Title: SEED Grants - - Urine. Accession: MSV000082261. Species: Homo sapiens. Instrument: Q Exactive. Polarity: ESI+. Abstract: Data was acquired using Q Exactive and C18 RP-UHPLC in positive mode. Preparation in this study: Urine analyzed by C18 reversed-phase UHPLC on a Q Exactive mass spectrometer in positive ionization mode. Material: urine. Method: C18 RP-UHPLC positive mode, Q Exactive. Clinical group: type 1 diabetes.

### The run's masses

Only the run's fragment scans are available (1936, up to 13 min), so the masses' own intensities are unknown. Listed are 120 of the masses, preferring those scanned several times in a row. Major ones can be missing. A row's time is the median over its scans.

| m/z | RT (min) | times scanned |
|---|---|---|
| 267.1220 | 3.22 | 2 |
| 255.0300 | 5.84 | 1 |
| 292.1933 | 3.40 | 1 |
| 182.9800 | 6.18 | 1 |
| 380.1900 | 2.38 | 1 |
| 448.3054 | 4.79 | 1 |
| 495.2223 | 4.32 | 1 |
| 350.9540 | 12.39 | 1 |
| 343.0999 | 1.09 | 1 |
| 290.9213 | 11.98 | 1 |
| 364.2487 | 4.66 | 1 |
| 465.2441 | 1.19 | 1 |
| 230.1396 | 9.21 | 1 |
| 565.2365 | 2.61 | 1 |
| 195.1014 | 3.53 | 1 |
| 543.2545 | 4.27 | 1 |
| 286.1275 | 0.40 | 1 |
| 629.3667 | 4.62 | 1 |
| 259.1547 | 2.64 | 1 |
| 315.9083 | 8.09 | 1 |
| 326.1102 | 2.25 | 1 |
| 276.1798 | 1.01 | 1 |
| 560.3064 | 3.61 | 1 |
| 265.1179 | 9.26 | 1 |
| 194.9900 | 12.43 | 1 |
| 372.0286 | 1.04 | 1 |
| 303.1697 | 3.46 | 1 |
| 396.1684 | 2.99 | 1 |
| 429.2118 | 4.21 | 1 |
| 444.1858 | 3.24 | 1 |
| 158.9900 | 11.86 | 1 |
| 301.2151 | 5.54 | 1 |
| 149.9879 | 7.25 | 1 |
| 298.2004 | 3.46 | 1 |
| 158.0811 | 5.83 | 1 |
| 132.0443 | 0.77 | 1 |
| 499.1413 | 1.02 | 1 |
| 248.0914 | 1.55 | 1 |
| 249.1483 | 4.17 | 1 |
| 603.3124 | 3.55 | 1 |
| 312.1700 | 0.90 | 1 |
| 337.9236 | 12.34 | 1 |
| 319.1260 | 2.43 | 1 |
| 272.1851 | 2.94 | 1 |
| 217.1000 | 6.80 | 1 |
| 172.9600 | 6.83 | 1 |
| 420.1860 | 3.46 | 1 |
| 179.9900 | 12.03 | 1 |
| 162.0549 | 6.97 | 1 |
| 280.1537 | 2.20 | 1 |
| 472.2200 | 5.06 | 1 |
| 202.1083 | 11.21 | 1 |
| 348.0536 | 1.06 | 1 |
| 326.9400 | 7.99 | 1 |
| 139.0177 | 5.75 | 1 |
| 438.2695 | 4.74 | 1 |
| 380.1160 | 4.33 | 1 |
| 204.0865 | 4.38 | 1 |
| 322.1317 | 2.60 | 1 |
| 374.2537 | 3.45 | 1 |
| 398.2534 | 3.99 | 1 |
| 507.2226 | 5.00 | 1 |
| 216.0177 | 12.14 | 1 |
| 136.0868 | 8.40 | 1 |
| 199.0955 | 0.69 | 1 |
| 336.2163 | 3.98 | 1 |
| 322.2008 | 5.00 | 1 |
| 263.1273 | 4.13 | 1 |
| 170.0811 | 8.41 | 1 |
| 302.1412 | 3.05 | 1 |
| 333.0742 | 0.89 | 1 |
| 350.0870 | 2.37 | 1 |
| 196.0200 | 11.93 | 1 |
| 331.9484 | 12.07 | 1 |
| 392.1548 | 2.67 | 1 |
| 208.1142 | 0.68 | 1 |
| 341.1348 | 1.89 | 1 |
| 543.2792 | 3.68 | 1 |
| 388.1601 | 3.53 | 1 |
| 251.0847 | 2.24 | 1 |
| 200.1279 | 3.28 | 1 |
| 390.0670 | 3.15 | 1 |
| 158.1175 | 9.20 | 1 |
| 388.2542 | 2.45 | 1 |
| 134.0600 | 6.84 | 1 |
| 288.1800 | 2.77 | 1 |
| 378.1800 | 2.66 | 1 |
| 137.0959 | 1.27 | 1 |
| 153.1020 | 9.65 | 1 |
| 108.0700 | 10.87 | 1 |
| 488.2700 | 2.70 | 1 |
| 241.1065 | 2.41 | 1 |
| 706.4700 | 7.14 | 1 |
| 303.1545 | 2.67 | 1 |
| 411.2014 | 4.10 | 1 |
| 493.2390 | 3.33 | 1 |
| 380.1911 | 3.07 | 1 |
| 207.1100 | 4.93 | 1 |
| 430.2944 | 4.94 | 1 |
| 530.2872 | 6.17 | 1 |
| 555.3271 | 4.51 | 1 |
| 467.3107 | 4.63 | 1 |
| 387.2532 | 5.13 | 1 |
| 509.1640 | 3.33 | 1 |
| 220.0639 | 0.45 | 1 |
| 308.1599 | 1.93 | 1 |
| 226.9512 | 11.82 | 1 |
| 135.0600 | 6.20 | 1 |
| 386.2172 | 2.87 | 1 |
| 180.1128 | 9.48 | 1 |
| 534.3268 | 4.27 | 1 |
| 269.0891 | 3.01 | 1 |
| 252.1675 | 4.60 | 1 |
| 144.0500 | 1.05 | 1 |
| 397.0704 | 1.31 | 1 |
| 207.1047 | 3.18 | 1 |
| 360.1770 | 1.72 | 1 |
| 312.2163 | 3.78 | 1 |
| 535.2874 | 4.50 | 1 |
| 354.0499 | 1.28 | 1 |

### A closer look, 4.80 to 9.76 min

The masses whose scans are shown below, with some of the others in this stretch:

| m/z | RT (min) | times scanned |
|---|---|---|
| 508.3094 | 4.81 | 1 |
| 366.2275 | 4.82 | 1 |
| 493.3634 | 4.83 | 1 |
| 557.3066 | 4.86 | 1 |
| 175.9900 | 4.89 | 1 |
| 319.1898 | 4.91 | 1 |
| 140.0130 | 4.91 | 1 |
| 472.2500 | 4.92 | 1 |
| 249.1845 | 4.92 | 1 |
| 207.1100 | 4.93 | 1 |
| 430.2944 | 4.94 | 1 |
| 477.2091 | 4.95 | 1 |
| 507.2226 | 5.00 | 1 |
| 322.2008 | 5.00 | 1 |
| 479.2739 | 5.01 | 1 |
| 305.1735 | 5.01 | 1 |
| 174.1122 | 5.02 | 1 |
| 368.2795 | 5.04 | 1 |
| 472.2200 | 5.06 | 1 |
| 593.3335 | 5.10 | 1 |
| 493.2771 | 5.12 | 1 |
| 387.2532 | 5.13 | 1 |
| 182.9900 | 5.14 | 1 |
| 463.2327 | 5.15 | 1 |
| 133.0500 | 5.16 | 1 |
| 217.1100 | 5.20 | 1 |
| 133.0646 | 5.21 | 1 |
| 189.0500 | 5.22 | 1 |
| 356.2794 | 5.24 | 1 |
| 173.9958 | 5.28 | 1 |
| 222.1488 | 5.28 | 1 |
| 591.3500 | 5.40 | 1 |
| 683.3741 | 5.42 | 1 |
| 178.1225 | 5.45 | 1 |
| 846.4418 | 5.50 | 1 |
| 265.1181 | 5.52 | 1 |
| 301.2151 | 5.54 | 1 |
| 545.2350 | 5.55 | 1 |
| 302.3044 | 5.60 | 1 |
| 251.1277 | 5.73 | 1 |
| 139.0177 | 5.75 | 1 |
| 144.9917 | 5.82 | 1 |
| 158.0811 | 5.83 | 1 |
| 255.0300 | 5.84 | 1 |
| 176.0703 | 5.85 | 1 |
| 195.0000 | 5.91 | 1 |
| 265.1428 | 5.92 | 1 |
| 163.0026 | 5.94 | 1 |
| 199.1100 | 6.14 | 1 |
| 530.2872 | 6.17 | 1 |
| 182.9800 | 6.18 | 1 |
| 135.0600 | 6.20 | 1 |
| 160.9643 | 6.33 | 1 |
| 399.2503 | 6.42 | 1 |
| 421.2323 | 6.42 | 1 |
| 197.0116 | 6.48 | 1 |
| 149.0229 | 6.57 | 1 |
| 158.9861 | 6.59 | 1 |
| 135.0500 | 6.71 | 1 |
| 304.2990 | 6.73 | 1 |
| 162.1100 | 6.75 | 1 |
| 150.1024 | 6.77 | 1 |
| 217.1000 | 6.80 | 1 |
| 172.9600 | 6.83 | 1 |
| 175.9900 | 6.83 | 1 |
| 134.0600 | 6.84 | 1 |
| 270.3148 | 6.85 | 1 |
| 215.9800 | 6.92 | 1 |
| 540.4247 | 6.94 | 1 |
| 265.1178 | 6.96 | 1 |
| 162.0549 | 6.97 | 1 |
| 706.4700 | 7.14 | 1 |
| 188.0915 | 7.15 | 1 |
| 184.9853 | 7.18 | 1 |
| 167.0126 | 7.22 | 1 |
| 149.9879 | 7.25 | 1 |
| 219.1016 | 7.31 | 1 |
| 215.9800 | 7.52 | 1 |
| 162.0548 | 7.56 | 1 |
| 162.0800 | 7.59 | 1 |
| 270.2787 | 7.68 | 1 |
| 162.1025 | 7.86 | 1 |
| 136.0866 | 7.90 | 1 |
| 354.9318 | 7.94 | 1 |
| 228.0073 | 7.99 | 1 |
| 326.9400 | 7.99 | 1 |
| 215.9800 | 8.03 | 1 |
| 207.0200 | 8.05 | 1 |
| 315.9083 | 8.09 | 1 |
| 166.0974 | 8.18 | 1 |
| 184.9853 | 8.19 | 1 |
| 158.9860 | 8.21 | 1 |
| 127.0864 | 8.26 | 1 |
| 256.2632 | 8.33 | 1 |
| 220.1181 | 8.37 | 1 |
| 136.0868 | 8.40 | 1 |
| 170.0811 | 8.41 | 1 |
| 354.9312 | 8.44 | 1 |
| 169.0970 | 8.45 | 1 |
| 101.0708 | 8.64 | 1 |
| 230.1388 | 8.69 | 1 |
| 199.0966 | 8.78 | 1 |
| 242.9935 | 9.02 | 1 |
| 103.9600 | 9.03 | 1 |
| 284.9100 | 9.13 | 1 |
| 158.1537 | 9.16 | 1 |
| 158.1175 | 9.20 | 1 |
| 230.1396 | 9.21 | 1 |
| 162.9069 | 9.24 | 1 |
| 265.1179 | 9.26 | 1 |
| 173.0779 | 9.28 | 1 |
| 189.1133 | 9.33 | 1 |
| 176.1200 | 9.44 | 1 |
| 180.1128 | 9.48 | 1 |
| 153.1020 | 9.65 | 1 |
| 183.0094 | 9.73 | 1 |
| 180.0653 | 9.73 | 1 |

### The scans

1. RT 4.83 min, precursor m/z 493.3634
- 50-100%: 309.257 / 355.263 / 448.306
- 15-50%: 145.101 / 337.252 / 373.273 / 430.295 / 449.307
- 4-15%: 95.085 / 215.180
C28H49N2O5+; most likely C28H45NO5 as [M+NH4]+. No structure assigned.
Fragment ions: 95.085: C7H11+; 145.101: C11H13+; 215.180: C16H23+; 373.273: C24H37O3+; 430.295: C26H40NO4+; 448.306: C26H42NO5+ loss of C2H7N

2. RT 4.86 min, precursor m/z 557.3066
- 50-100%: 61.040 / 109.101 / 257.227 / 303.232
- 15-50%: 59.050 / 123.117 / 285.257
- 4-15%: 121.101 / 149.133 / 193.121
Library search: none. Candidate ion formulas, none certain: C27H45N2O10+, score 0.47. By mass alone: 149.133 C11H17+, 123.117 C9H15+, 121.101 C9H13+, 109.101 C8H13+, 59.050 C3H7O+.

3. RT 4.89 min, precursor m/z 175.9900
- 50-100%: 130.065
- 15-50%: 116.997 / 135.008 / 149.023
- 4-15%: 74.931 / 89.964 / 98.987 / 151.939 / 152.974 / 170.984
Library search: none. No confident formula.

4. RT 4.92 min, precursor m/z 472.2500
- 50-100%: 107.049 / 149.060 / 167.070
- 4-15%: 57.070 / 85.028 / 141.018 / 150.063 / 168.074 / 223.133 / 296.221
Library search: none. No confident formula. By mass alone: 107.049 C7H7O+, 85.028 C4H5O2+, 57.070 C4H9+.

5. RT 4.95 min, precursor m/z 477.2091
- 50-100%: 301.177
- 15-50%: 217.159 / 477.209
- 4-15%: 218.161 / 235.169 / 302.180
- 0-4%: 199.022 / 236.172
Tentative composition C23H34NaO9+.
Fragment ions: 217.159: C15H21O+; 235.169: C15H23O2+; 301.177: C17H26NaO3+; 477.209: precursor

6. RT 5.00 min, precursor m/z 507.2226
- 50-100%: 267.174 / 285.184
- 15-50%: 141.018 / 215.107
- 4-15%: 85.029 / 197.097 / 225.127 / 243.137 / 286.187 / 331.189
C26H35O10+; most likely C26H34O10 as [M+H]+. No structure assigned.
Fragment ions: 85.029: C4H5O2+; 141.018: C6H5O4+; 197.097: C14H13O+; 215.107: C14H15O2+; 225.127: C16H17O+; 243.137: C16H19O2+; 267.174: C19H23O+; 285.184: C19H25O2+; 331.189: C20H27O4+

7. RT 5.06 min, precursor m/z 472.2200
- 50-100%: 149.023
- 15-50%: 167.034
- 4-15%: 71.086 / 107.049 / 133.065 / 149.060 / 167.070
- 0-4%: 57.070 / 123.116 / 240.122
C22H34NO10+; most likely C22H30O10 as [M+NH4]+. No structure assigned.
Fragment ions: 71.086: C5H11+; 107.049: C7H7O+; 133.065: C9H9O+; 149.023: C8H5O3+; 149.060: C9H9O2+; 167.034: C8H7O4+; 167.070: C9H11O3+
Candidates for C22H30O10 [M+NH4]+, with the chance of each: CCCCC(CC)COC(=O)c1ccccc1C(=O)OC1OC(C(=O)O)C(O)C(O)C1O: 0.28; something else: 0.72

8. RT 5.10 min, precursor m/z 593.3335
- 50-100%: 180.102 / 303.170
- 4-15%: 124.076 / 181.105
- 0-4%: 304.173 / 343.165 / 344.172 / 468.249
Likely Urobilinogen, CCC1=C(C)C(Cc2[nH]c(Cc3[nH]c(CC4NC(=O)C(C)=C4CC)c(C)c3CCC(=O)O)c(CCC(=O)O)c2C)NC1=O (C33H44N4O6, [M+H]+). Likely class: Tetrapyrroles and derivatives.
Fragment ions: 124.076: C7H10NO+; 180.102: C10H14NO2+; 303.170: C17H23N2O3+
Candidates for C33H44N4O6 [M+H]+, with the chance of each: Urobilinogen, CCC1=C(C)C(Cc2[nH]c(Cc3[nH]c(CC4NC(=O)C(C)=C4CC)c(C)c3CCC(=O)O)c(CCC(=O)O)c2C)NC1=O: 0.70; CCC1=C(C)C(Cc2[nH]c(Cc3[nH]c(CC4NC(=O)C(CC)=C4C)c(C)c3CCC(=O)O)c(CCC(=O)O)c2C)NC1=O: 0.06; something else: 0.24

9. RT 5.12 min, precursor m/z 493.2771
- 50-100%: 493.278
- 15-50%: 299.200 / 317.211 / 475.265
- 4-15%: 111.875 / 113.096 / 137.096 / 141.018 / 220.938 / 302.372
Tentative composition C25H42NaO8+.
Fragment ions: 113.096: C7H13O+; 137.096: C9H13O+; 141.018: C6H5O4+; 317.211: C20H29O3+; 475.265: C25H40NaO7+ loss of H2O; 493.278: precursor

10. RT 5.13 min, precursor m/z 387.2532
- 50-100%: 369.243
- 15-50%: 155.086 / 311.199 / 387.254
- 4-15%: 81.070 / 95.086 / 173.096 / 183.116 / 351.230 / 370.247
C24H35O4+; most likely C24H34O4 as [M+H]+. No structure assigned.
Fragment ions: 81.070: C6H9+; 95.086: C7H11+; 155.086: C12H11+; 173.096: C12H13O+; 183.116: C14H15+; 369.243: C24H33O3+ loss of H2O; 387.254: precursor
Candidates for C24H34O4 [M+H]+, with the chance of each: 12alpha-hydroxy-3-oxochola-4,6-dien-24-oate, CC(CCC(=O)O)C1CCC2C3C=CC4=CC(=O)CCC4(C)C3CC(O)C12C: 0.31; CC(CCC(=O)O)C1CCC2C3C(=O)C=C4C=C(O)CCC4(C)C3CCC12C: 0.04; something else: 0.65

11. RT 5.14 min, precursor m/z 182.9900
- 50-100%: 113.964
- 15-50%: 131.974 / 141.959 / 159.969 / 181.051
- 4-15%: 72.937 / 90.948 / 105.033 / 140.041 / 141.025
Reads as inorganic or metal-containing ion.

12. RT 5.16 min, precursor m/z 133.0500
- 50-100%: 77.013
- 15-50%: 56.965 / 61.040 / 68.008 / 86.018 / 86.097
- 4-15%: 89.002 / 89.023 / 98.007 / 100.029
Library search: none. No confident formula. By mass alone: 89.023 C3H5O3+.

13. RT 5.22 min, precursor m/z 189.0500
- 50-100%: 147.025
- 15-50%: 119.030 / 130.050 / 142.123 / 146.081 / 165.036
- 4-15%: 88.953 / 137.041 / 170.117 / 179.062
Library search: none. No confident formula. By mass alone: 130.050 C5H8NO3+.

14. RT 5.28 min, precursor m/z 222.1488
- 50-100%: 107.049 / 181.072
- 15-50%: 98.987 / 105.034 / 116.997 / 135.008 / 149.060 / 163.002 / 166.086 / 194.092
Tentative composition C13H20NO2+. Another ion of the same compound would help confirm this. Some main peaks are unassigned, so the spectrum may be mixed.

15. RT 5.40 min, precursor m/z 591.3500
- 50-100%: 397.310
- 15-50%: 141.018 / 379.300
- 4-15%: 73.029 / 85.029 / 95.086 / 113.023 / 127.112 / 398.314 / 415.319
C33H51O9+; most likely C33H50O9 as [M+H]+. No structure assigned. Likely class: Steroids and steroid derivatives.
Fragment ions: 73.029: C3H5O2+; 85.029: C4H5O2+; 95.086: C7H11+; 113.023: C5H5O3+; 127.112: C8H15O+; 141.018: C6H5O4+; 379.300: C27H39O+; 397.310: C27H41O2+; 415.319: C27H43O3+

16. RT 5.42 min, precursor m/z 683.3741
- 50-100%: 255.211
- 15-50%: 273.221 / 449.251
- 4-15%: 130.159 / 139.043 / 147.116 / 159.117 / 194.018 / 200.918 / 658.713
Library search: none. No confident formula. By mass alone: 159.117 C12H15+, 130.159 C8H20N+.

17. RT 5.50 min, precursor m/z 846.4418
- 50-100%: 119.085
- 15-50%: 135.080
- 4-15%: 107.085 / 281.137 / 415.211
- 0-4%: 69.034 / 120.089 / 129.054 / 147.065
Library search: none. No confident formula. By mass alone: 135.080 C9H11O+, 119.085 C9H11+.

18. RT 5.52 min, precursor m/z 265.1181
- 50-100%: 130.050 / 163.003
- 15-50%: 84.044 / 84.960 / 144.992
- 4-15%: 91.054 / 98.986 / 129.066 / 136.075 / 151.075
Likely Phenylacetylglutamine, NC(=O)CCC(NC(=O)Cc1ccccc1)C(=O)O (C13H16N2O4, [M+H]+).
Fragment ions: 84.044: C4H6NO+; 91.054: C7H7+ benzyl/tropylium; 129.066: C5H9N2O2+; 130.050: C5H8NO3+ (piece *C(CCC(N)=O)C(=O)O); 136.075: C8H10NO+ (piece *NC(=O)Cc1ccccc1); 151.075: C9H11O2+
Candidates for C13H16N2O4 [M+H]+, with the chance of each: Phenylacetylglutamine, NC(=O)CCC(NC(=O)Cc1ccccc1)C(=O)O: 0.90; something else: 0.10

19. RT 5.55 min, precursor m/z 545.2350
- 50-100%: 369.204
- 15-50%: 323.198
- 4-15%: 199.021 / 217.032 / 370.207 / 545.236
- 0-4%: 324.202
C27H38NaO10+; most likely C27H38O10 as [M+Na]+. No structure assigned.
Fragment ions: 199.021: C6H8NaO6+; 217.032: C6H10NaO7+; 323.198: C20H28NaO2+; 369.204: C21H30NaO4+; 545.236: precursor

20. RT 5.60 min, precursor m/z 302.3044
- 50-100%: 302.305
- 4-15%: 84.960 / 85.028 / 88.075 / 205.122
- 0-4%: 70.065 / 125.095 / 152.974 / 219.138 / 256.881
Composition C18H40NO2+; not identified further. This scan alone may not settle the call.

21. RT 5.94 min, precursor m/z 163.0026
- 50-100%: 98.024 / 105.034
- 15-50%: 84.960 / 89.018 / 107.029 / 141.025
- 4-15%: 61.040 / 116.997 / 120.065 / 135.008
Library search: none. No confident formula. Mass differences fit CO to 135.008, CH2O2 to 116.997. By mass alone: 98.024 C4H4NO2+.

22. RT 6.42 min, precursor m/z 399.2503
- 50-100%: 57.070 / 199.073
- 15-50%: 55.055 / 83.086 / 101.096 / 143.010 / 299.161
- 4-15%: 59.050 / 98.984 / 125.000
[M+H]+ of C18H39O7P: Tri(butoxyethyl)phosphate, CCCCOCCOP(=O)(OCCOCCCC)OCCOCCCC. Likely class: Organic phosphoric acids and derivatives.
Fragment ions: 55.055: C4H7+; 57.070: C4H9+ (piece *CCCC); 59.050: C3H7O+; 83.086: C6H11+; 98.984: H4O4P+; 101.096: C6H13O+ (piece *CCOCCCC); 125.000: C2H6O4P+; 143.010: C2H8O5P+; 199.073: C6H16O5P+; 299.161: C12H28O6P+ (piece *OP(=O)(OCCOCCCC)OCCOCCCC)
Candidates for C18H39O7P [M+H]+, with the chance of each: Tri(butoxyethyl)phosphate, CCCCOCCOP(=O)(OCCOCCCC)OCCOCCCC: 0.97; something else: 0.03

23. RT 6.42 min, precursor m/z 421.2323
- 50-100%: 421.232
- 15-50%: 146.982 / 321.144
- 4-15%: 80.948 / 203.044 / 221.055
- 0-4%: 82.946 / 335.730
Elutes with scan 22, and together they fit one molecule, C18H39O7P, as [M+H]+ there and [M+Na]+ here. That would make the ion C18H39NaO7P+.
Fragment ions: 146.982: C2H5NaO4P+; 203.044: C6H13NaO4P+; 221.055: C6H15NaO5P+; 321.144: C12H27NaO6P+; 421.232: precursor
Candidates for C18H39O7P [M+Na]+, with the chance of each: Tri(butoxyethyl)phosphate, CCCCOCCOP(=O)(OCCOCCCC)OCCOCCCC: 0.17; something else: 0.83

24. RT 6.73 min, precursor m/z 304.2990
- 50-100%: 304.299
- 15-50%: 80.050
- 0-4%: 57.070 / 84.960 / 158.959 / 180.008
Composition C21H38N+; not identified further. Likely class: Pyridines and derivatives.
Fragment ions: 57.070: C4H9+; 80.050: C5H6N+; 304.299: precursor

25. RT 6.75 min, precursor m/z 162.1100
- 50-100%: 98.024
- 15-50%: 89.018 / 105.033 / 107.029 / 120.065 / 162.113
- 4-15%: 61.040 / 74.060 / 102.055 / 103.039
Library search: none. No confident formula. By mass alone: 102.055 C4H8NO2+.

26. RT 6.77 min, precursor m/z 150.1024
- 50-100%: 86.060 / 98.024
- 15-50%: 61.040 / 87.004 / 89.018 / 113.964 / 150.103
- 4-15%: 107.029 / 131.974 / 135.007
Tentative composition C8H12N3+. This spectrum alone may not be enough to confirm it. Some main peaks are unassigned, so the spectrum may be mixed.

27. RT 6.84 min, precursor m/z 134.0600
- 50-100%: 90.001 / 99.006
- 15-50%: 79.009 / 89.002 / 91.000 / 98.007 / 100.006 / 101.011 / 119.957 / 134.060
Tentative composition C8H8NO+. Possibly formed in the source. Some main peaks are unassigned, so the spectrum may be mixed.

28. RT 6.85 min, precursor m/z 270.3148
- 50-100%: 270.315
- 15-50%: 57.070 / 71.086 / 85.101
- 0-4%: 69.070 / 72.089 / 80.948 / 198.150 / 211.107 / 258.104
Composition C18H40N+; not identified further. Likely class: Organonitrogen compounds.
Fragment ions: 57.070: C4H9+; 71.086: C5H11+; 85.101: C6H13+; 270.315: precursor

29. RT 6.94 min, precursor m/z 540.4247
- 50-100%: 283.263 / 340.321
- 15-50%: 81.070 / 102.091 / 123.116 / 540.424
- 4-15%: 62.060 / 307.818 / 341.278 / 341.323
C31H58NO6+; most likely C31H57NO6 as [M+H]+. No structure assigned. Likely class: Fatty Acyls.
Fragment ions: 62.060: C2H8NO+; 81.070: C6H9+; 102.091: C5H12NO+; 123.116: C9H15+; 283.263: C18H35O2+; 340.321: C21H42NO2+; 540.424: precursor
Candidates for C31H57NO6 [M+H]+, with the chance of each: CCCCCCCCCCCCCCCC(=O)OCCN1C(C)(C)CC(OC(=O)CCC(=O)O)CC1(C)C (in silico): 0.23; something else: 0.77

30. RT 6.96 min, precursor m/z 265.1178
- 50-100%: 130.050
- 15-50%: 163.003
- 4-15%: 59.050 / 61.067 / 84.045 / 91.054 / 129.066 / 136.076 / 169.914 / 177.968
Likely Phenylacetylglutamine, NC(=O)CCC(NC(=O)Cc1ccccc1)C(=O)O (C13H16N2O4, [M+H]+). Likely class: Carboxylic acids and derivatives.
Fragment ions: 59.050: C3H7O+; 84.045: C4H6NO+; 91.054: C7H7+ benzyl/tropylium; 129.066: C5H9N2O2+; 130.050: C5H8NO3+ (piece *C(CCC(N)=O)C(=O)O); 136.076: C8H10NO+ (piece *NC(=O)Cc1ccccc1)
Candidates for C13H16N2O4 [M+H]+, with the chance of each: Phenylacetylglutamine, NC(=O)CCC(NC(=O)Cc1ccccc1)C(=O)O: 0.90; something else: 0.10

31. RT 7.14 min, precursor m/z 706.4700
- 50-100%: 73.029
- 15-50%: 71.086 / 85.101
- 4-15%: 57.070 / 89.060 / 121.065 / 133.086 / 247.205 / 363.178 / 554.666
C36H68NO12+; most likely C36H64O12 as [M+NH4]+. No structure assigned.
Fragment ions: 57.070: C4H9+; 71.086: C5H11+; 73.029: C3H5O2+; 85.101: C6H13+; 89.060: C4H9O2+; 121.065: C8H9O+; 133.086: C6H13O3+; 247.205: C17H27O+
Candidates for C36H64O12 [M+NH4]+, with the chance of each: CCCCCCCCCc1ccc(OCCOCCOCCOCCOCCOCCOCCOCCOCCOCCOC=O)cc1 (in silico): 0.15; CCCCCCCCCc1ccc(OCCOCCOCCOCCOCCOCCOCCOCCOCCOCC(=O)OC)cc1: 0.08; CCCCCCCCCc1ccc(OCCOCCOCCOCCOCCOCCOCCOCCOCCOCCC(=O)O)cc1: 0.07; something else: 0.70

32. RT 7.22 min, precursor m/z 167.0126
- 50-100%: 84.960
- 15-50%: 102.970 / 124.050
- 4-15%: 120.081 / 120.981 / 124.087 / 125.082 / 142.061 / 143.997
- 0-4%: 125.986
Reads as calcium adduct ion (CaC5H7N2O2+). This scan alone may not settle the call.

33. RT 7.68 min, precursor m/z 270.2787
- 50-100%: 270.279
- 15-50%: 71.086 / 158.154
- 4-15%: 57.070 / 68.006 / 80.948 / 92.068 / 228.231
C17H36NO+; most likely C17H35NO as [M+H]+. No structure assigned.
Fragment ions: 57.070: C4H9+; 71.086: C5H11+; 158.154: C9H20NO+; 270.279: precursor
Candidates for C17H35NO [M+H]+, with the chance of each: N,N-bis(2-ethylhexyl)formamide, CCCCC(CC)CN(C=O)CC(CC)CCCC: 0.28; N,N-dioctylformamide, CCCCCCCCN(C=O)CCCCCCCC: 0.06; N-octylnonanamide, CCCCCCCCNC(=O)CCCCCCCC: 0.04; something else: 0.62

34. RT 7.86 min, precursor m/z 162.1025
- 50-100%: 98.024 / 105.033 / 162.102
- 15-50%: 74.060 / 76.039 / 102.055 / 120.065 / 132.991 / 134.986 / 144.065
Tentative composition C9H12N3+. This spectrum alone may not be enough to confirm it. Some main peaks are unassigned, so the spectrum may be mixed.

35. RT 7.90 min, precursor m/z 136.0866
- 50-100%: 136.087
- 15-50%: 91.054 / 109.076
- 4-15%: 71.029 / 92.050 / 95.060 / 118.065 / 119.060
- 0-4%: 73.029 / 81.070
Composition C7H10N3+; not identified further.
Fragment ions: 81.070: C6H9+ loss of CHN3; 92.050: C6H6N+ loss of CH4N2; 95.060: C5H7N2+ loss of C2H3N; 109.076: C6H9N2+ loss of HCN; 119.060: C7H7N2+ loss of NH3; 136.087: precursor

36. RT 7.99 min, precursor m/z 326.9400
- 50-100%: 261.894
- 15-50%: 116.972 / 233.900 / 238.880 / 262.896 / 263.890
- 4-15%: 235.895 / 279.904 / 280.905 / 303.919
Reads as inorganic or metal-containing ion.

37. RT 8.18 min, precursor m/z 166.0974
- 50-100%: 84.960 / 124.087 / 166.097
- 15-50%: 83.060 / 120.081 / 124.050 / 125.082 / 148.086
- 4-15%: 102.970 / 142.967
C8H12N3O+; most likely C8H11N3O as [M+H]+. No structure assigned.
Fragment ions: 83.060: C4H7N2+ loss of C4H5NO; 124.050: C5H6N3O+ loss of C3H6; 124.087: C6H10N3+ loss of C2H2O; 148.086: C8H10N3+ loss of H2O; 166.097: precursor
Candidates for C8H11N3O [M+H]+, with the chance of each: CC(=O)Nc1cc(C)cc(N)n1 (in silico): 0.05; CC(=O)Nc1ccc(C)c(N)n1 (in silico): 0.03; CC(=O)Nc1nc(N)ccc1C (in silico): 0.03; something else: 0.89

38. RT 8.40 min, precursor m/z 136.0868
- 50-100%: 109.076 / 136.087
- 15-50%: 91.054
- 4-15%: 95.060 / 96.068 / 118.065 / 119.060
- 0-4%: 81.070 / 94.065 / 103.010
Composition C7H10N3+; not identified further.
Fragment ions: 81.070: C6H9+ loss of CHN3; 94.065: C6H8N+ loss of CH2N2; 95.060: C5H7N2+ loss of C2H3N; 109.076: C6H9N2+ loss of HCN; 119.060: C7H7N2+ loss of NH3; 136.087: precursor

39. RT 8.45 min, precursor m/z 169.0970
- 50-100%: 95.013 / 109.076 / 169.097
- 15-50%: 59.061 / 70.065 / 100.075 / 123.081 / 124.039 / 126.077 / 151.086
C8H13N2O2+; most likely C8H12N2O2 as [M+H]+. No structure assigned.
Fragment ions: 59.061: C2H7N2+; 70.065: C4H8N+ loss of C4H5NO2; 95.013: C5H3O2+ loss of C3H10N2; 100.075: C5H10NO+ loss of C3H3NO; 109.076: C6H9N2+ loss of C2H4O2; 124.039: C6H6NO2+ loss of C2H7N; 151.086: C8H11N2O+ loss of H2O; 169.097: precursor
Candidates for C8H12N2O2 [M+H]+, with the chance of each: N-(3-aminopropyl)furan-2-carboxamide, NCCCNC(=O)c1ccco1: 0.49; something else: 0.51

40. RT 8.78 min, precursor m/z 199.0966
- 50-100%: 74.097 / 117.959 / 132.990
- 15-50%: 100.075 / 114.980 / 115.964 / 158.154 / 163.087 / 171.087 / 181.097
Tentative composition C10H15O4+. This spectrum alone may not be enough to confirm it. Some main peaks are unassigned, so the spectrum may be mixed.

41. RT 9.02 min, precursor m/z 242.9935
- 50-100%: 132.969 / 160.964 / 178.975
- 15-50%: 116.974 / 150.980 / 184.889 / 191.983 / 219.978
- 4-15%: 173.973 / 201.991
Reads as inorganic or metal-containing ion.

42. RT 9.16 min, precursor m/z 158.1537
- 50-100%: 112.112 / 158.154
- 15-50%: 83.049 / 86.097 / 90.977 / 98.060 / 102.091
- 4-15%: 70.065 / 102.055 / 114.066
C9H20NO+; most likely C9H19NO as [M+H]+. No structure assigned.
Fragment ions: 70.065: C4H8N+ loss of C5H12O; 83.049: C5H7O+; 86.097: C5H12N+ loss of C4H8O; 102.091: C5H12NO+ loss of C4H8; 112.112: C7H14N+ loss of C2H6O; 158.154: precursor

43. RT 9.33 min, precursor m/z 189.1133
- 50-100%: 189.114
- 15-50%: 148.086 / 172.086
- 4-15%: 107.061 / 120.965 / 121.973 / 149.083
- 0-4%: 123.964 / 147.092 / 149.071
Composition C10H13N4+; not identified further.
Fragment ions: 107.061: C6H7N2+ loss of C4H6N2; 147.092: C9H11N2+ loss of CH2N2; 148.086: C8H10N3+ loss of C2H3N; 149.083: C7H9N4+ loss of C3H4; 172.086: C10H10N3+ loss of NH3; 189.114: precursor

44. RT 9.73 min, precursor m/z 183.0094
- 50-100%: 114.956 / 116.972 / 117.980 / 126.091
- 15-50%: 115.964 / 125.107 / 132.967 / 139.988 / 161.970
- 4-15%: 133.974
Reads as inorganic or metal-containing ion.

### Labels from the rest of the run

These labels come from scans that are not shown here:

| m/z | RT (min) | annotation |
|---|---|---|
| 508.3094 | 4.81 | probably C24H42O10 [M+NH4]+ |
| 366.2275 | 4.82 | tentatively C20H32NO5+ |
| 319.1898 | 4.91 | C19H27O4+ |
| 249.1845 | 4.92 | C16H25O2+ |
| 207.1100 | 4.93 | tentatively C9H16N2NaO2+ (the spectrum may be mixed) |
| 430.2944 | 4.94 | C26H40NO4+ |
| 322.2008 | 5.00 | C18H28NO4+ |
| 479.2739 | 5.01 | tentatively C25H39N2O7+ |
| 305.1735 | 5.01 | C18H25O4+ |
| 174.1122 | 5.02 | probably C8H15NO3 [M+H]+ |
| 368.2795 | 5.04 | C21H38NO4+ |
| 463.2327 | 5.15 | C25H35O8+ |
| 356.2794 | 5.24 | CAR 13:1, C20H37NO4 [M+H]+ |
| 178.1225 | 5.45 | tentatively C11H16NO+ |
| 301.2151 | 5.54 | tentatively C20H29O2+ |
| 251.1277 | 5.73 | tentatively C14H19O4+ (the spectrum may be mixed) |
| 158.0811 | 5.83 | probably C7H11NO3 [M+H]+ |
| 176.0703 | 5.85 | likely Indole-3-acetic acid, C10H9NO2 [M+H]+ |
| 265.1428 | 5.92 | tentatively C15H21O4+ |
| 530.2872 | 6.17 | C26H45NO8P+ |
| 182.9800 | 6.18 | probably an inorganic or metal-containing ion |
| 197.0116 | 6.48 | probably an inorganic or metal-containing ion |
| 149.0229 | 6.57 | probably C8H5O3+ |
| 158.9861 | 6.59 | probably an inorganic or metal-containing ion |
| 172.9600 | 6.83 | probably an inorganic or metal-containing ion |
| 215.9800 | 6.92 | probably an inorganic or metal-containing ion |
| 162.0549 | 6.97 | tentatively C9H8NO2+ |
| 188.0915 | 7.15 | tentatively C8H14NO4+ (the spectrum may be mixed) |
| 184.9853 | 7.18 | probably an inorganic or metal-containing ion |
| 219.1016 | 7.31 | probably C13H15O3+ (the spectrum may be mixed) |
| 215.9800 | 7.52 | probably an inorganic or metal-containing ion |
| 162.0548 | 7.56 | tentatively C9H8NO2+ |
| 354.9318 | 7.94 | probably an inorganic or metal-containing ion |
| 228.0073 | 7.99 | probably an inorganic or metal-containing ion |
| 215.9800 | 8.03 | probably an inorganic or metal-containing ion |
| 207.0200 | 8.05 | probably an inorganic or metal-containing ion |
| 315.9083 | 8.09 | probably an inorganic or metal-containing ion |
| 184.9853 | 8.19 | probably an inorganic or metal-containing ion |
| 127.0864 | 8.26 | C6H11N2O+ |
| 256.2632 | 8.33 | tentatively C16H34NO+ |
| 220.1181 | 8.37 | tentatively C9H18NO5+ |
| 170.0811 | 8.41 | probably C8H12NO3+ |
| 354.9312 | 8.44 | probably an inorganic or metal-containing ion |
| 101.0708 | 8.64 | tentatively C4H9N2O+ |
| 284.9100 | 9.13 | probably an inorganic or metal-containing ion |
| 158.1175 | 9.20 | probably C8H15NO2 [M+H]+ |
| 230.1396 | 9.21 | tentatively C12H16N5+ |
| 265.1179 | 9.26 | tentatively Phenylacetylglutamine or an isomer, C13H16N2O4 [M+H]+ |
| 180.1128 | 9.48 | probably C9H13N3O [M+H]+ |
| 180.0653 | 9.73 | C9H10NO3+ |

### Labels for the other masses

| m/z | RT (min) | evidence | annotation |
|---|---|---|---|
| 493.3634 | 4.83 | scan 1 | probably C28H45NO5 [M+NH4]+ |
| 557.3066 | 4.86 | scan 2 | unlabelled |
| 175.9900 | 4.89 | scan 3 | unlabelled |
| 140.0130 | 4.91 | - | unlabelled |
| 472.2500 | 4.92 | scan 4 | unlabelled |
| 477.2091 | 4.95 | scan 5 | tentatively C23H34NaO9+ |
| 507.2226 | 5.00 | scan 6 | probably C26H34O10 [M+H]+ |
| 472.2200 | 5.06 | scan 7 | probably C22H30O10 [M+NH4]+ |
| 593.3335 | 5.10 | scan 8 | likely Urobilinogen, C33H44N4O6 [M+H]+ |
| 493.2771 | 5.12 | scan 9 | tentatively C25H42NaO8+ |
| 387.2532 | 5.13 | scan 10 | probably C24H34O4 [M+H]+ |
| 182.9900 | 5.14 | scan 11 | probably an inorganic or metal-containing ion |
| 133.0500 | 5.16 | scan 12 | unlabelled |
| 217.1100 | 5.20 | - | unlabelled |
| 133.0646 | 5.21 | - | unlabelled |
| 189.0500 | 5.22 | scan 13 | unlabelled |
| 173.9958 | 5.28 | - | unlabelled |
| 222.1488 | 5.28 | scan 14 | tentatively C13H20NO2+ (the spectrum may be mixed) |
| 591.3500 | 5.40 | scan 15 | probably C33H50O9 [M+H]+ |
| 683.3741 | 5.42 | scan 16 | unlabelled |
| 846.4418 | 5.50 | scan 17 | unlabelled |
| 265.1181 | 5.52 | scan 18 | likely Phenylacetylglutamine, C13H16N2O4 [M+H]+ |
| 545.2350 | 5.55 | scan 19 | probably C27H38O10 [M+Na]+ |
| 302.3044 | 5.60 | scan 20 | probably C18H40NO2+ |
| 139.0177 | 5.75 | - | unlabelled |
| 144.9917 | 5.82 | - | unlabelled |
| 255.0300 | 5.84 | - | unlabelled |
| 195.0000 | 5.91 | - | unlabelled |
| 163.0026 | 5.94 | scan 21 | unlabelled |
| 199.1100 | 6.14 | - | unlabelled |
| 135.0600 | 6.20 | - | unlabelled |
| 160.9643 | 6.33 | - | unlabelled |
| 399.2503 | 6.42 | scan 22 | Tri(butoxyethyl)phosphate, C18H39O7P [M+H]+, usually a lab contaminant |
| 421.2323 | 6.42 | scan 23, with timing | probably [M+Na]+ of the molecule that gives 399.2503 (Tri(butoxyethyl)phosphate), usually a lab contaminant |
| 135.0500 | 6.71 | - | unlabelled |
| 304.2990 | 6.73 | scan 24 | C21H38N+ |
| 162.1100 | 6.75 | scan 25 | unlabelled |
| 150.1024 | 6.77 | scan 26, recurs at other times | tentatively C8H12N3+ (the spectrum may be mixed) (perhaps background, or a peak's tail) |
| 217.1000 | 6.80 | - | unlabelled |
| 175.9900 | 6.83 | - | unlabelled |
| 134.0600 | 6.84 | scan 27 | tentatively C8H8NO+ (the spectrum may be mixed) |
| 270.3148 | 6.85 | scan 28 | C18H40N+ |
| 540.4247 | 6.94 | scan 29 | probably C31H57NO6 [M+H]+ |
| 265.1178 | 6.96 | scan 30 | likely Phenylacetylglutamine, C13H16N2O4 [M+H]+ |
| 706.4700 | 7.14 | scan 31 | probably C36H64O12 [M+NH4]+ |
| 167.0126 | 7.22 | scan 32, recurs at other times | probably a calcium adduct ion (perhaps background, or a peak's tail) |
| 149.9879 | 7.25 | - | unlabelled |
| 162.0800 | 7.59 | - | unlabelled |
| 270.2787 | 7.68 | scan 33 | probably C17H35NO [M+H]+ |
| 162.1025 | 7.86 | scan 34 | tentatively C9H12N3+ (the spectrum may be mixed) |
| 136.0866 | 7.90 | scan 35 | C7H10N3+ |
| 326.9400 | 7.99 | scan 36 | probably an inorganic or metal-containing ion |
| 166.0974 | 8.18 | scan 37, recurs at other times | probably C8H11N3O [M+H]+ (perhaps background, or a peak's tail) |
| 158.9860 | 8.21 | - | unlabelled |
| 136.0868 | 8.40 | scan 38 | C7H10N3+ |
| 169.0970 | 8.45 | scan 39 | probably C8H12N2O2 [M+H]+ |
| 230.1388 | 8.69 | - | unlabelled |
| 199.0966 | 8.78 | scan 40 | tentatively C10H15O4+ (the spectrum may be mixed) |
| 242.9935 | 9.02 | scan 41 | probably an inorganic or metal-containing ion |
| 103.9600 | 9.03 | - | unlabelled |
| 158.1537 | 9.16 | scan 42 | probably C9H19NO [M+H]+ |
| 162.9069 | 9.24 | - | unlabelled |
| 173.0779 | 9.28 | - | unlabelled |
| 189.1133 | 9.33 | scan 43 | C10H13N4+ |
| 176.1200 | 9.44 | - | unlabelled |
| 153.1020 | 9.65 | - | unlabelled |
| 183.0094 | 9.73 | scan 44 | probably an inorganic or metal-containing ion |

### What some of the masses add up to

- At 6.42 min, 2 masses probably come from one molecule, Tri(butoxyethyl)phosphate (C18H39O7P), usually a lab contaminant: 399.2503 [M+H]+ and 421.2323 [M+Na]+.